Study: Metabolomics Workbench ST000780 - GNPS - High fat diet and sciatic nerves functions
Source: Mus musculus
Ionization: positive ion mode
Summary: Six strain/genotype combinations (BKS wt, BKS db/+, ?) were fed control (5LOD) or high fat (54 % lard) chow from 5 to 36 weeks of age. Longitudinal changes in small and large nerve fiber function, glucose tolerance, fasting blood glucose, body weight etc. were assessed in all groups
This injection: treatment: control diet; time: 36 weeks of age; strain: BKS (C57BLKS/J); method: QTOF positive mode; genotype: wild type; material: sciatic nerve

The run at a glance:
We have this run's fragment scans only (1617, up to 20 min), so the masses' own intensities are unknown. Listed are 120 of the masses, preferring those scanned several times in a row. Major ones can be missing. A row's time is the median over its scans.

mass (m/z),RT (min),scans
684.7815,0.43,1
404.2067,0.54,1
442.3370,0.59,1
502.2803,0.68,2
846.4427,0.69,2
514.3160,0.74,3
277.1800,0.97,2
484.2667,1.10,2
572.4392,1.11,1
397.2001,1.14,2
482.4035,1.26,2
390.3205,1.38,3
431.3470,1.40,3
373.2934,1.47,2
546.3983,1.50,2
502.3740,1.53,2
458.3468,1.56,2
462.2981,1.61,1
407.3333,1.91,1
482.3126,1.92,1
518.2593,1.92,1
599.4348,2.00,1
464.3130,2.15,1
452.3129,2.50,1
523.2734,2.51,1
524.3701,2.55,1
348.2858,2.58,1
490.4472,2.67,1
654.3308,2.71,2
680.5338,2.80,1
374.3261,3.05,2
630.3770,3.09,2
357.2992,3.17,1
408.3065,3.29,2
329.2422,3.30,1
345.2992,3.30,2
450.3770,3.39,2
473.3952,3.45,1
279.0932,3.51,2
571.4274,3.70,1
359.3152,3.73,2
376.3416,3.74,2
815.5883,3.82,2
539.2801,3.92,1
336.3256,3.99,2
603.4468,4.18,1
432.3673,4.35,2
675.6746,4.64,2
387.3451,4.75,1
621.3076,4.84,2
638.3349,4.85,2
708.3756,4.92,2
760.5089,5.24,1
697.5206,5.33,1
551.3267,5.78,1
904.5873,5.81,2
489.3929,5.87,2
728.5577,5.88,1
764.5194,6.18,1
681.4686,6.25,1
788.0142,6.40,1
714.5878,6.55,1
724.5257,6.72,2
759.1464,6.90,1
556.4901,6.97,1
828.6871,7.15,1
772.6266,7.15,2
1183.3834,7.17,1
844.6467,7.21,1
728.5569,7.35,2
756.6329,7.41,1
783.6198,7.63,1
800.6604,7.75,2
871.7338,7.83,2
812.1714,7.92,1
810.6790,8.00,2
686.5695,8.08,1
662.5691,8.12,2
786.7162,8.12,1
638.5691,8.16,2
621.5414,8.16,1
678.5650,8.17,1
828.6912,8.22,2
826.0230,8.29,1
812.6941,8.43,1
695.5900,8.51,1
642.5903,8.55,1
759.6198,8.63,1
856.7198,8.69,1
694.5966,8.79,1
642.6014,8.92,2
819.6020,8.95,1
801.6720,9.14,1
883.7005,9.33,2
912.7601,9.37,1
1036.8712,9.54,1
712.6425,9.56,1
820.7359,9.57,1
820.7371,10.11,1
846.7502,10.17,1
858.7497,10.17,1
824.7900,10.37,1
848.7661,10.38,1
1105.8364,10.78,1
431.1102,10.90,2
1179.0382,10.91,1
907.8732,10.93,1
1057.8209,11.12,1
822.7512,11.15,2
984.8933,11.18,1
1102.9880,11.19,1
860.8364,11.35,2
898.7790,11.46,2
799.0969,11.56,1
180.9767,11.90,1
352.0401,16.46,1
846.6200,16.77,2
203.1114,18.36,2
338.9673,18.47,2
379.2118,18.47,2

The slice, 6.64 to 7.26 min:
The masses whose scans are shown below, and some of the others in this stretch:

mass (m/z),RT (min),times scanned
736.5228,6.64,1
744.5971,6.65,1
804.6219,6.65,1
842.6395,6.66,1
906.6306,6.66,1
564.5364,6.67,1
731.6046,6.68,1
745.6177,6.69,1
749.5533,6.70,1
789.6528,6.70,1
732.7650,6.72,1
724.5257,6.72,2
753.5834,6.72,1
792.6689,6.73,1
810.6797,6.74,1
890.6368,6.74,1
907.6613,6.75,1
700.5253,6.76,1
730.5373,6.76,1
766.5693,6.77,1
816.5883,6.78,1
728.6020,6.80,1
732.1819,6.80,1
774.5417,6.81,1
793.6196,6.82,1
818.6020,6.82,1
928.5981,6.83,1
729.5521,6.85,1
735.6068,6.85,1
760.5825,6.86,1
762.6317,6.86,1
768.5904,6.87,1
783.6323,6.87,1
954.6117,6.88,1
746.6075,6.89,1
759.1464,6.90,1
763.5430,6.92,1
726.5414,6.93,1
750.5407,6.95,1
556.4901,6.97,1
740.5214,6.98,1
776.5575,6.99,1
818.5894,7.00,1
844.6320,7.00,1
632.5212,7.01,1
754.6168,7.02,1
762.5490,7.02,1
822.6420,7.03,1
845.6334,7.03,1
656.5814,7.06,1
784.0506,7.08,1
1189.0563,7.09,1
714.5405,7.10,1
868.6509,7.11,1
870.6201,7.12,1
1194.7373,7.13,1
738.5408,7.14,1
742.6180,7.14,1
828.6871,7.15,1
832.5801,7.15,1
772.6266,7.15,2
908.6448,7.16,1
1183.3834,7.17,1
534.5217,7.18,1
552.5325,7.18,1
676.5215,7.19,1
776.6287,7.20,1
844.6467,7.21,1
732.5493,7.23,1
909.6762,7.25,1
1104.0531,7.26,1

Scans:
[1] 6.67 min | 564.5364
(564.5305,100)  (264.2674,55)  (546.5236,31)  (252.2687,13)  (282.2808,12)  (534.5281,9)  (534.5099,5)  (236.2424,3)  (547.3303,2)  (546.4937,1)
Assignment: Level 3: C36H69NO3 | [M+H]+ | Cer 18:1;O2/18:1 or isomer. Double-bond positions are not determined. Class: ceramide.
Peak formulas, by exact mass:
564.5305 = precursor
546.5236 = C36H68NO2+ loss of H2O
534.5281 = C35H68NO2+ loss of CH2O
282.2808 = C18H36NO+
264.2674 = C18H34N+
252.2687 = C17H34N+

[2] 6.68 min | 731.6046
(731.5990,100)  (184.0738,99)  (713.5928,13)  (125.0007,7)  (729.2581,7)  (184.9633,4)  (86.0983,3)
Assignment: [M+H]+ of SM 36:1;O2, C41H83N2O6P (rule-based lipid annotation).
Peak formulas, by exact mass:
731.5990 = precursor
713.5928 = C41H82N2O5P+ loss of H2O
184.0738 = C5H15NO4P+
125.0007 = C2H6O4P+

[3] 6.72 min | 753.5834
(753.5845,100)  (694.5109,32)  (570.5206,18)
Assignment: Elutes with scan 2, and together they fit one molecule, C41H83N2O6P, as [M+H]+ there and [M+Na]+ here. [M+Na]+ of SM 36:1;O2, C41H83N2O6P. (p = 0.95).
Peak formulas, by exact mass:
753.5845 = precursor
694.5109 = C38H74NNaO6P+ loss of C3H9N

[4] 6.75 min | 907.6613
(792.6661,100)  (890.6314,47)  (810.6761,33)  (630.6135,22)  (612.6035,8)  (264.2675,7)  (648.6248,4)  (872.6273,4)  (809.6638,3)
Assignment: Likely formula C48H91NO11S ([M+NH4]+, ion C48H95N2O11S+). (p = 0.98). Likely class: Sphingolipids.
Peak formulas, by exact mass:
872.6273 = C48H90NO10S+ loss of H2O + NH3
810.6761 = C47H90N2O8+•
264.2675 = C18H34N+

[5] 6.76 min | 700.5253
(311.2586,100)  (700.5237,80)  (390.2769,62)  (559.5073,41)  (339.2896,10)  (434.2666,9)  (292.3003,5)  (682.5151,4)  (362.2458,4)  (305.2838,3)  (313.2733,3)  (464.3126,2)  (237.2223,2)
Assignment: Likely formula C39H74NO7P ([M+H]+, ion C39H75NO7P+). (p = 1.00). Likely class: Glycerophospholipids.
Peak formulas, by exact mass:
700.5237 = precursor
682.5151 = C39H73NO6P+ loss of H2O
559.5073 = C37H67O3+
434.2666 = C21H41NO6P+
390.2769 = C20H41NO4P+
339.2896 = C21H39O3+
311.2586 = C19H35O3+
292.3003 = C20H38N+

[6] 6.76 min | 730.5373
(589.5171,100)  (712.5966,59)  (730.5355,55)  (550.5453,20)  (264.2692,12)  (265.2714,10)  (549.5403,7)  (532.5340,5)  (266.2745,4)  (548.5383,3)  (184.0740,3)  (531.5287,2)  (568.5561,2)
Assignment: [M+H]+ of PE 35:2, C40H76NO8P (rule-based lipid annotation).
Peak formulas, by exact mass:
730.5355 = precursor
589.5171 = C38H69O4+
264.2692 = C18H34N+

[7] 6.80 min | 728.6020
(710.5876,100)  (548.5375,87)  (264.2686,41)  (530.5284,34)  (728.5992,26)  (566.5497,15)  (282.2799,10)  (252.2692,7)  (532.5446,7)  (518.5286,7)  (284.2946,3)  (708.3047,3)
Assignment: Lipid: HexCer 18:1;O2/18:0 (C42H81NO8, [M+H]+).
Peak formulas, by exact mass:
728.5992 = precursor
566.5497 = C36H72NO3+
548.5375 = C36H70NO2+
532.5446 = C36H70NO+
530.5284 = C36H68NO+
518.5286 = C35H68NO+
282.2799 = C18H36NO+
264.2686 = C18H34N+
252.2692 = C17H34N+

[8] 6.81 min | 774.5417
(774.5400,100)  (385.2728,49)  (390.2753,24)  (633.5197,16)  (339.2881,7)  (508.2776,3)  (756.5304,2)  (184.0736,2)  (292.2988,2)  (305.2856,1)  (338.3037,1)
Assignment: Likely formula C45H76NO7P ([M+H]+, ion C45H77NO7P+). (p = 1.00). Likely class: Glycerophospholipids.
Peak formulas, by exact mass:
774.5400 = precursor
390.2753 = C20H41NO4P+
339.2881 = C21H39O3+

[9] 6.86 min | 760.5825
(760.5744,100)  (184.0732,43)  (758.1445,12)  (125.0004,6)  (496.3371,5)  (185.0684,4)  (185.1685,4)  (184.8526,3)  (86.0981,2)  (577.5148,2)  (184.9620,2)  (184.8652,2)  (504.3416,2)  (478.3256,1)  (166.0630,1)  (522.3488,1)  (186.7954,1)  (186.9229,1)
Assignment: PC 34:1, C42H82NO8P, [M+H]+; phosphatidylcholine by its class-specific fragments. Sum composition; the individual chains are not resolved.
Peak formulas, by exact mass:
496.3371 = C24H51NO7P+
184.0732 = C5H15NO4P+
125.0004 = C2H6O4P+

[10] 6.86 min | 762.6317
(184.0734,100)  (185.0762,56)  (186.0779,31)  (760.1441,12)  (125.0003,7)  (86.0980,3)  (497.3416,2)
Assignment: [M+H]+ of PC O-35:0, C43H88NO7P (rule-based lipid annotation). Sum composition; the individual chains are not resolved.
Peak formulas, by exact mass:
184.0734 = C5H15NO4P+
125.0003 = C2H6O4P+

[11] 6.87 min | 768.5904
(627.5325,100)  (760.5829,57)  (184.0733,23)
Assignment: [M+Na]+ of HexCer 36:0;O3, C42H83NO9. This ion alone may not settle the call. (p = 0.90)

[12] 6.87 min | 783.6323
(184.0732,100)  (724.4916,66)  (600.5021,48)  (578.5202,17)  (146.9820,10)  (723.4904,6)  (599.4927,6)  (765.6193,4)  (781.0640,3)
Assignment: Likely formula C45H87N2O6P ([M+H]+, ion C45H88N2O6P+). (p = 0.98). Likely class: Sphingolipids.
Peak formulas, by exact mass:
599.4927 = C34H68N2O4P+
184.0732 = C5H15NO4P+

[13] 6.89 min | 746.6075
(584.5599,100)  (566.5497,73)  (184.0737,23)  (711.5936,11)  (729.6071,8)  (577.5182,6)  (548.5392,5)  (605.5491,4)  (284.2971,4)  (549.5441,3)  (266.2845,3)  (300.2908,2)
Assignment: Appears at about the same time as scan 11, and the two masses fit one molecule, C42H83NO9, as [M+Na]+ there and [M+H]+ here. That would make the ion C42H84NO9+.
Peak formulas, by exact mass:
584.5599 = C36H74NO4+
566.5497 = C36H72NO3+
548.5392 = C36H70NO2+

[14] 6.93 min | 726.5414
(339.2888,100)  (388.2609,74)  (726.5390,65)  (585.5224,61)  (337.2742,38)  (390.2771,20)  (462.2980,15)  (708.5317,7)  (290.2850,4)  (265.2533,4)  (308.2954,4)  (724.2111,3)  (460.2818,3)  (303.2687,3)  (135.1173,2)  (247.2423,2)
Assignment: Likely formula C41H76NO7P ([M+H]+, ion C41H77NO7P+). (p = 0.99). Likely class: Glycerophospholipids.
Peak formulas, by exact mass:
726.5390 = precursor
708.5317 = C41H75NO6P+ loss of H2O
585.5224 = C39H69O3+
462.2980 = C23H45NO6P+
388.2609 = C20H39NO4P+
339.2888 = C21H39O3+
337.2742 = C21H37O3+
290.2850 = C20H36N+

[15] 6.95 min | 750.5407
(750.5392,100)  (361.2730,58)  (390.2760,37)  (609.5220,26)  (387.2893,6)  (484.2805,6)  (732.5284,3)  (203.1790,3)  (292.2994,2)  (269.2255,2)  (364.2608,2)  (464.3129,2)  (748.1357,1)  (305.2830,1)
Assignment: Likely formula C43H76NO7P ([M+H]+, ion C43H77NO7P+). (p = 0.99). Likely class: Glycerophospholipids.
Peak formulas, by exact mass:
750.5392 = precursor
732.5284 = C43H75NO6P+ loss of H2O
484.2805 = C25H43NO6P+
390.2760 = C20H41NO4P+
387.2893 = C25H39O3+
361.2730 = C23H37O3+
292.2994 = C20H38N+
203.1790 = C15H23+

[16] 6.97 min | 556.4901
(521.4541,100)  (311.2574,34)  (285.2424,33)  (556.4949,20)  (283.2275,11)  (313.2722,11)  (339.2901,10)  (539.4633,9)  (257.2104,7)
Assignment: Fragments are those of a diacylglycerol. Mass fits DG 30:1, C33H62O5, as [M+NH4]+.
Peak formulas, by exact mass:
556.4949 = precursor
521.4541 = C33H61O4+ loss of H2O + NH3
339.2901 = C21H39O3+
313.2722 = C19H37O3+
311.2574 = C19H35O3+
285.2424 = C17H33O3+
283.2275 = C17H31O3+
257.2104 = C15H29O3+

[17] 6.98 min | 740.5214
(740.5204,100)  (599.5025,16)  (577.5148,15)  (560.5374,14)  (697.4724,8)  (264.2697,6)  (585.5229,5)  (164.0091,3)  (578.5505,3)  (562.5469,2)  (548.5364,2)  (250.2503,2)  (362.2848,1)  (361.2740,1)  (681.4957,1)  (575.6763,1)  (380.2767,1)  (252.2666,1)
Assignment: PE 36:4, C41H74NO8P, [M+H]+; phosphatidylethanolamine by its class-specific fragments.
Peak formulas, by exact mass:
740.5204 = precursor
697.4724 = C38H68NO8P+•
599.5025 = C39H67O4+
585.5229 = C39H69O3+
578.5505 = C37H72NO3+
560.5374 = C37H70NO2+
361.2740 = C23H37O3+
264.2697 = C18H34N+

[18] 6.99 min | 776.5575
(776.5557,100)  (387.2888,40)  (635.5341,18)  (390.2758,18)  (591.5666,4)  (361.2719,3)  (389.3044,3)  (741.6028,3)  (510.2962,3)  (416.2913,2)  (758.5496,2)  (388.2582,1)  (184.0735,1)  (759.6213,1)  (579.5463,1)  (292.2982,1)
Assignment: Likely formula C45H78NO7P ([M+H]+, ion C45H79NO7P+). (p = 0.99). Likely class: Glycerophospholipids.
Peak formulas, by exact mass:
776.5557 = precursor
758.5496 = C45H77NO6P+ loss of H2O
510.2962 = C27H45NO6P+
416.2913 = C22H43NO4P+
390.2758 = C20H41NO4P+
389.3044 = C25H41O3+
387.2888 = C25H39O3+
361.2719 = C23H37O3+

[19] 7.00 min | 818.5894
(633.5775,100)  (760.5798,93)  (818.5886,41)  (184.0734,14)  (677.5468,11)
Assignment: PS 38:1, C44H84NO10P, [M+H]+; phosphatidylserine by its class-specific fragments.
Peak formulas, by exact mass:
818.5886 = precursor
677.5468 = C38H78O7P+

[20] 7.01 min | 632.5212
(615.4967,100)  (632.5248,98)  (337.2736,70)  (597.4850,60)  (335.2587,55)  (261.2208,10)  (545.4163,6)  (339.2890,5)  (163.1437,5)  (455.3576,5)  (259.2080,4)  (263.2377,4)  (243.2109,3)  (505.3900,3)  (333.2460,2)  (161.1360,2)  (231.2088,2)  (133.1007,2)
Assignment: diacylglycerol; DG 18:2_18:3; C39H66O5; [M+NH4]+.
Peak formulas, by exact mass:
632.5248 = precursor
615.4967 = C39H67O5+ loss of NH3
597.4850 = C39H65O4+ loss of H2O + NH3
339.2890 = C21H39O3+
337.2736 = C21H37O3+
335.2587 = C21H35O3+
261.2208 = C18H29O+
259.2080 = C18H27O+

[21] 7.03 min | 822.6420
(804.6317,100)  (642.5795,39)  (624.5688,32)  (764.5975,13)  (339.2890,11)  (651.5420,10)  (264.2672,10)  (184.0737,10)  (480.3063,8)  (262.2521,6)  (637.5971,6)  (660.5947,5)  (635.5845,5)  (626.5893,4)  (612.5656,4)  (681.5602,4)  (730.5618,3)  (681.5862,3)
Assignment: [M+H]+ of HexCer 42:4;O3, C48H87NO9. (p = 0.95).
Peak formulas, by exact mass:
804.6317 = C48H86NO8+ loss of H2O
660.5947 = C42H78NO4+
651.5420 = C36H75O9+
637.5971 = C44H77O2+
626.5893 = C42H76NO2+
339.2890 = C21H39O3+
264.2672 = C18H34N+
262.2521 = C18H32N+

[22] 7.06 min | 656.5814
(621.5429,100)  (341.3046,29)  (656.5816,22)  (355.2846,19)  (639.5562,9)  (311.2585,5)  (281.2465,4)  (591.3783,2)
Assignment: Best ion formula, uncertain: C39H78NO6+.
Peak formulas, by exact mass:
656.5816 = precursor
639.5562 = C39H75O6+ loss of NH3
621.5429 = C39H73O5+ loss of H2O + NH3
355.2846 = C21H39O4+
341.3046 = C21H41O3+
311.2585 = C19H35O3+

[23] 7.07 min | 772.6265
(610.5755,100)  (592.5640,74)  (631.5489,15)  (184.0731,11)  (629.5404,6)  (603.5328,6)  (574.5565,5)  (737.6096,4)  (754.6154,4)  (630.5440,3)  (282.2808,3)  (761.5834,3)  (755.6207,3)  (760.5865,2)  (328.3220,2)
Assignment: Likely formula C44H85NO9 ([M+H]+, ion C44H86NO9+). (p = 0.98). Likely class: Sphingolipids.
Peak formulas, by exact mass:
631.5489 = C37H75O7+
629.5404 = C37H73O7+
610.5755 = C38H76NO4+
592.5640 = C38H74NO3+
574.5565 = C38H72NO2+

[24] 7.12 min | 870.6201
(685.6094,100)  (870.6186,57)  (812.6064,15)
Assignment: Level 3: PS 42:3 | C48H88NO10P | [M+H]+.

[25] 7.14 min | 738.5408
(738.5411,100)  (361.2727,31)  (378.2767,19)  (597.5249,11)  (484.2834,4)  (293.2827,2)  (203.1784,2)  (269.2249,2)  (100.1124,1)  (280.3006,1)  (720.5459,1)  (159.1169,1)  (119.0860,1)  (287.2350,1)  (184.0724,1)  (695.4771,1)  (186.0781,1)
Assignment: Likely formula C42H76NO7P ([M+H]+, ion C42H77NO7P+). (p = 0.99). Likely class: Glycerophospholipids.
Peak formulas, by exact mass:
738.5411 = precursor
597.5249 = C40H69O3+
484.2834 = C25H43NO6P+
378.2767 = C19H41NO4P+
361.2727 = C23H37O3+
293.2827 = C20H37O+
280.3006 = C19H38N+
269.2249 = C20H29+
203.1784 = C15H23+
100.1124 = C6H14N+

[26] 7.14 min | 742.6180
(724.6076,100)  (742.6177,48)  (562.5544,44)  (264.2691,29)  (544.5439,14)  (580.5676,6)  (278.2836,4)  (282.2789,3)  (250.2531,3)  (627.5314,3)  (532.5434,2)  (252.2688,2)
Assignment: [M+H]+ of HexCer 37:1;O2, C43H83NO8. (p = 0.99).
Peak formulas, by exact mass:
742.6177 = precursor
724.6076 = C43H82NO7+ loss of H2O
580.5676 = C37H74NO3+
562.5544 = C37H72NO2+
544.5439 = C37H70NO+
264.2691 = C18H34N+

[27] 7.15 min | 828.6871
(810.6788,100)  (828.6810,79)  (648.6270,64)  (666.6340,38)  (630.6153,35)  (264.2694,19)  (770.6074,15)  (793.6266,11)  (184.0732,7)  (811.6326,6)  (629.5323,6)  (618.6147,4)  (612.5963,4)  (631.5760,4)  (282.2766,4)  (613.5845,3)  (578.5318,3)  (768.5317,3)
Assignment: Likely formula C48H93NO9 ([M+H]+, ion C48H94NO9+). (p = 0.95).
Peak formulas, by exact mass:
810.6788 = C48H92NO8+ loss of H2O
666.6340 = C46H82O2+•
648.6270 = C42H82NO3+
630.6153 = C42H80NO2+
629.5323 = C37H73O7+
264.2694 = C18H34N+

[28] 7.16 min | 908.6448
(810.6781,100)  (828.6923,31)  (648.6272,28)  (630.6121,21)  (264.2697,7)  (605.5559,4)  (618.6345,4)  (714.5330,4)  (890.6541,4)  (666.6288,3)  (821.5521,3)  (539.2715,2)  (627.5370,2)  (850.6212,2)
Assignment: Likely formula C48H93NO12S ([M+H]+, ion C48H94NO12S+). (p = 0.96). Likely class: Sphingolipids.
Peak formulas, by exact mass:
828.6923 = C48H94NO9+ loss of SO3
810.6781 = C48H92NO8+ loss of H2O4S
648.6272 = C42H82NO3+
264.2697 = C18H34N+

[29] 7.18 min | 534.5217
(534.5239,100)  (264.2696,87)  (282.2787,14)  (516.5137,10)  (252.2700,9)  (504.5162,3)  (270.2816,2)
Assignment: Ion formula C35H68NO2+; adduct and structure open. (p = 1.00). Likely class: Sphingolipids.
Peak formulas, by exact mass:
534.5239 = precursor
516.5137 = C35H66NO+ loss of H2O
282.2787 = C18H36NO+
264.2696 = C18H34N+
252.2700 = C17H34N+

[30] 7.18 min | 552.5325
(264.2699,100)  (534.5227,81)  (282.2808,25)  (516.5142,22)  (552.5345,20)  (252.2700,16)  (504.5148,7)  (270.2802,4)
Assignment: The fragments point to ceramide: Cer 18:1;O2/17:0, C35H69NO3, [M+H]+. Double-bond positions are not determined.
Peak formulas, by exact mass:
552.5345 = precursor
534.5227 = C35H68NO2+ loss of H2O
516.5142 = C35H66NO+ loss of 2 H2O
504.5148 = C34H66NO+ loss of CH4O2
282.2808 = C18H36NO+
264.2699 = C18H34N+
252.2700 = C17H34N+

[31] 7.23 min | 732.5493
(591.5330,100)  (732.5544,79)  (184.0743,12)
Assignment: Ion formula C40H79NO8P+; adduct and structure open. (p = 0.99). Likely class: Glycerophospholipids.
Peak formulas, by exact mass:
732.5544 = precursor
591.5330 = C38H71O4+
184.0743 = C5H15NO4P+

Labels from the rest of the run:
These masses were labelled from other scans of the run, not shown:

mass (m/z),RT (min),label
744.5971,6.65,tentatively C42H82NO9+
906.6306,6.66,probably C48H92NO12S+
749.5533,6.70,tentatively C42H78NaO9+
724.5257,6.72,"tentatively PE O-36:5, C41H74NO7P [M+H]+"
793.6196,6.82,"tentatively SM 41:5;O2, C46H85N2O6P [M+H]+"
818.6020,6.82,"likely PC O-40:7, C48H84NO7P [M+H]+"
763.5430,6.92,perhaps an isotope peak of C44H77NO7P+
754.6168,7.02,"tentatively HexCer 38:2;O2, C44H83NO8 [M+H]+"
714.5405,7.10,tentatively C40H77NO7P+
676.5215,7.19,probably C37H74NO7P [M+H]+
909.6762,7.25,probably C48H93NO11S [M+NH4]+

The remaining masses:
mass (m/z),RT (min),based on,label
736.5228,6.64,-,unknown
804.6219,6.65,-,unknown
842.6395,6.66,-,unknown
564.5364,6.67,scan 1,"tentatively Cer 18:1;O2/18:1 or an isomer, C36H69NO3 [M+H]+"
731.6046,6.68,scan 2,"SM 36:1;O2, C41H83N2O6P [M+H]+"
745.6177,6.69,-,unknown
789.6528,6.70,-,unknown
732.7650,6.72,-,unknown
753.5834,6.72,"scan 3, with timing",probably [M+Na]+ of the molecule that gives 731.6046 (SM 36:1;O2)
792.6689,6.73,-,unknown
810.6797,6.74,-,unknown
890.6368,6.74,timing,probably [M+H]+ of the molecule that gives 907.6613 (C48H91NO11S)
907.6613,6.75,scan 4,probably C48H91NO11S [M+NH4]+
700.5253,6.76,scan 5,probably C39H74NO7P [M+H]+
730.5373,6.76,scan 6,"PE 35:2, C40H76NO8P [M+H]+"
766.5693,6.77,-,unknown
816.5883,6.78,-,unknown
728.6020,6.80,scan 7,"HexCer 18:1;O2/18:0, C42H81NO8 [M+H]+"
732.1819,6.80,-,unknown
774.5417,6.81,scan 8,probably C45H76NO7P [M+H]+
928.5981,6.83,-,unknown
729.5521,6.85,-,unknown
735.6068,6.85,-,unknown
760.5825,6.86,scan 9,"PC 34:1, C42H82NO8P [M+H]+"
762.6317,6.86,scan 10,"PC O-35:0, C43H88NO7P [M+H]+"
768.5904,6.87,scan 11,"likely HexCer 36:0;O3, C42H83NO9 [M+Na]+"
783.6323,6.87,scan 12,probably C45H87N2O6P [M+H]+
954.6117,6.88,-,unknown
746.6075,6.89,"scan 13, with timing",probably [M+H]+ of the molecule that gives 768.5904 (likely HexCer 36:0;O3)
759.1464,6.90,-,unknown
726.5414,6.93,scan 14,probably C41H76NO7P [M+H]+
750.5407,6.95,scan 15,probably C43H76NO7P [M+H]+
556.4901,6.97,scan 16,"DG 30:1, C33H62O5 [M+NH4]+"
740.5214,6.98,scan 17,"PE 36:4, C41H74NO8P [M+H]+"
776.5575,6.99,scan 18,probably C45H78NO7P [M+H]+
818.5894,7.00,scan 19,"PS 38:1, C44H84NO10P [M+H]+"
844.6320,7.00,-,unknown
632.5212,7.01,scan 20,"DG 18:2_18:3, C39H66O5 [M+NH4]+"
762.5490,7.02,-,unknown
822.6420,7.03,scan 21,"HexCer 42:4;O3, C48H87NO9 [M+H]+"
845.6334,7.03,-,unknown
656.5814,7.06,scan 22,tentatively C39H78NO6+
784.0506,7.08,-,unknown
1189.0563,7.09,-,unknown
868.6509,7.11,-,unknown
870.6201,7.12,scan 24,"PS 42:3, C48H88NO10P [M+H]+"
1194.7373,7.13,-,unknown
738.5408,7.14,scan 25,probably C42H76NO7P [M+H]+
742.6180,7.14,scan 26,"HexCer 37:1;O2, C43H83NO8 [M+H]+"
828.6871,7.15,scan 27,probably C48H93NO9 [M+H]+
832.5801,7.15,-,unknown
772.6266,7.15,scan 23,probably C44H85NO9 [M+H]+
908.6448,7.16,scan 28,probably C48H93NO12S [M+H]+
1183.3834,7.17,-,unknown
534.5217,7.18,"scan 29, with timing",probably [M+H-H2O]+ of the molecule that gives 552.5325 (Cer 18:1;O2/17:0)
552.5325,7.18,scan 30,"Cer 18:1;O2/17:0, C35H69NO3 [M+H]+"
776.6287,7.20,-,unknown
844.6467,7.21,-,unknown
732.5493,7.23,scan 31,C40H79NO8P+
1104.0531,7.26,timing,probably [2M+H]+ of the molecule that gives 552.5325 (Cer 18:1;O2/17:0)

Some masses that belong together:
- At 6.68 min, 2 masses probably come from one molecule, SM 36:1;O2 (C41H83N2O6P): 731.6046 [M+H]+ and 753.5834 [M+Na]+.
- At 6.75 min, 2 masses probably come from one molecule, C48H91NO11S: 907.6613 [M+NH4]+ and 890.6368 [M+H]+.
- At 6.87 min, 2 masses probably come from one molecule, likely HexCer 36:0;O3 (C42H83NO9): 768.5904 [M+Na]+ and 746.6075 [M+H]+.
- At 7.18 min, 3 masses probably come from one molecule, Cer 18:1;O2/17:0 (C35H69NO3): 552.5325 [M+H]+, 534.5217 [M+H-H2O]+ and 1104.0531 [2M+H]+.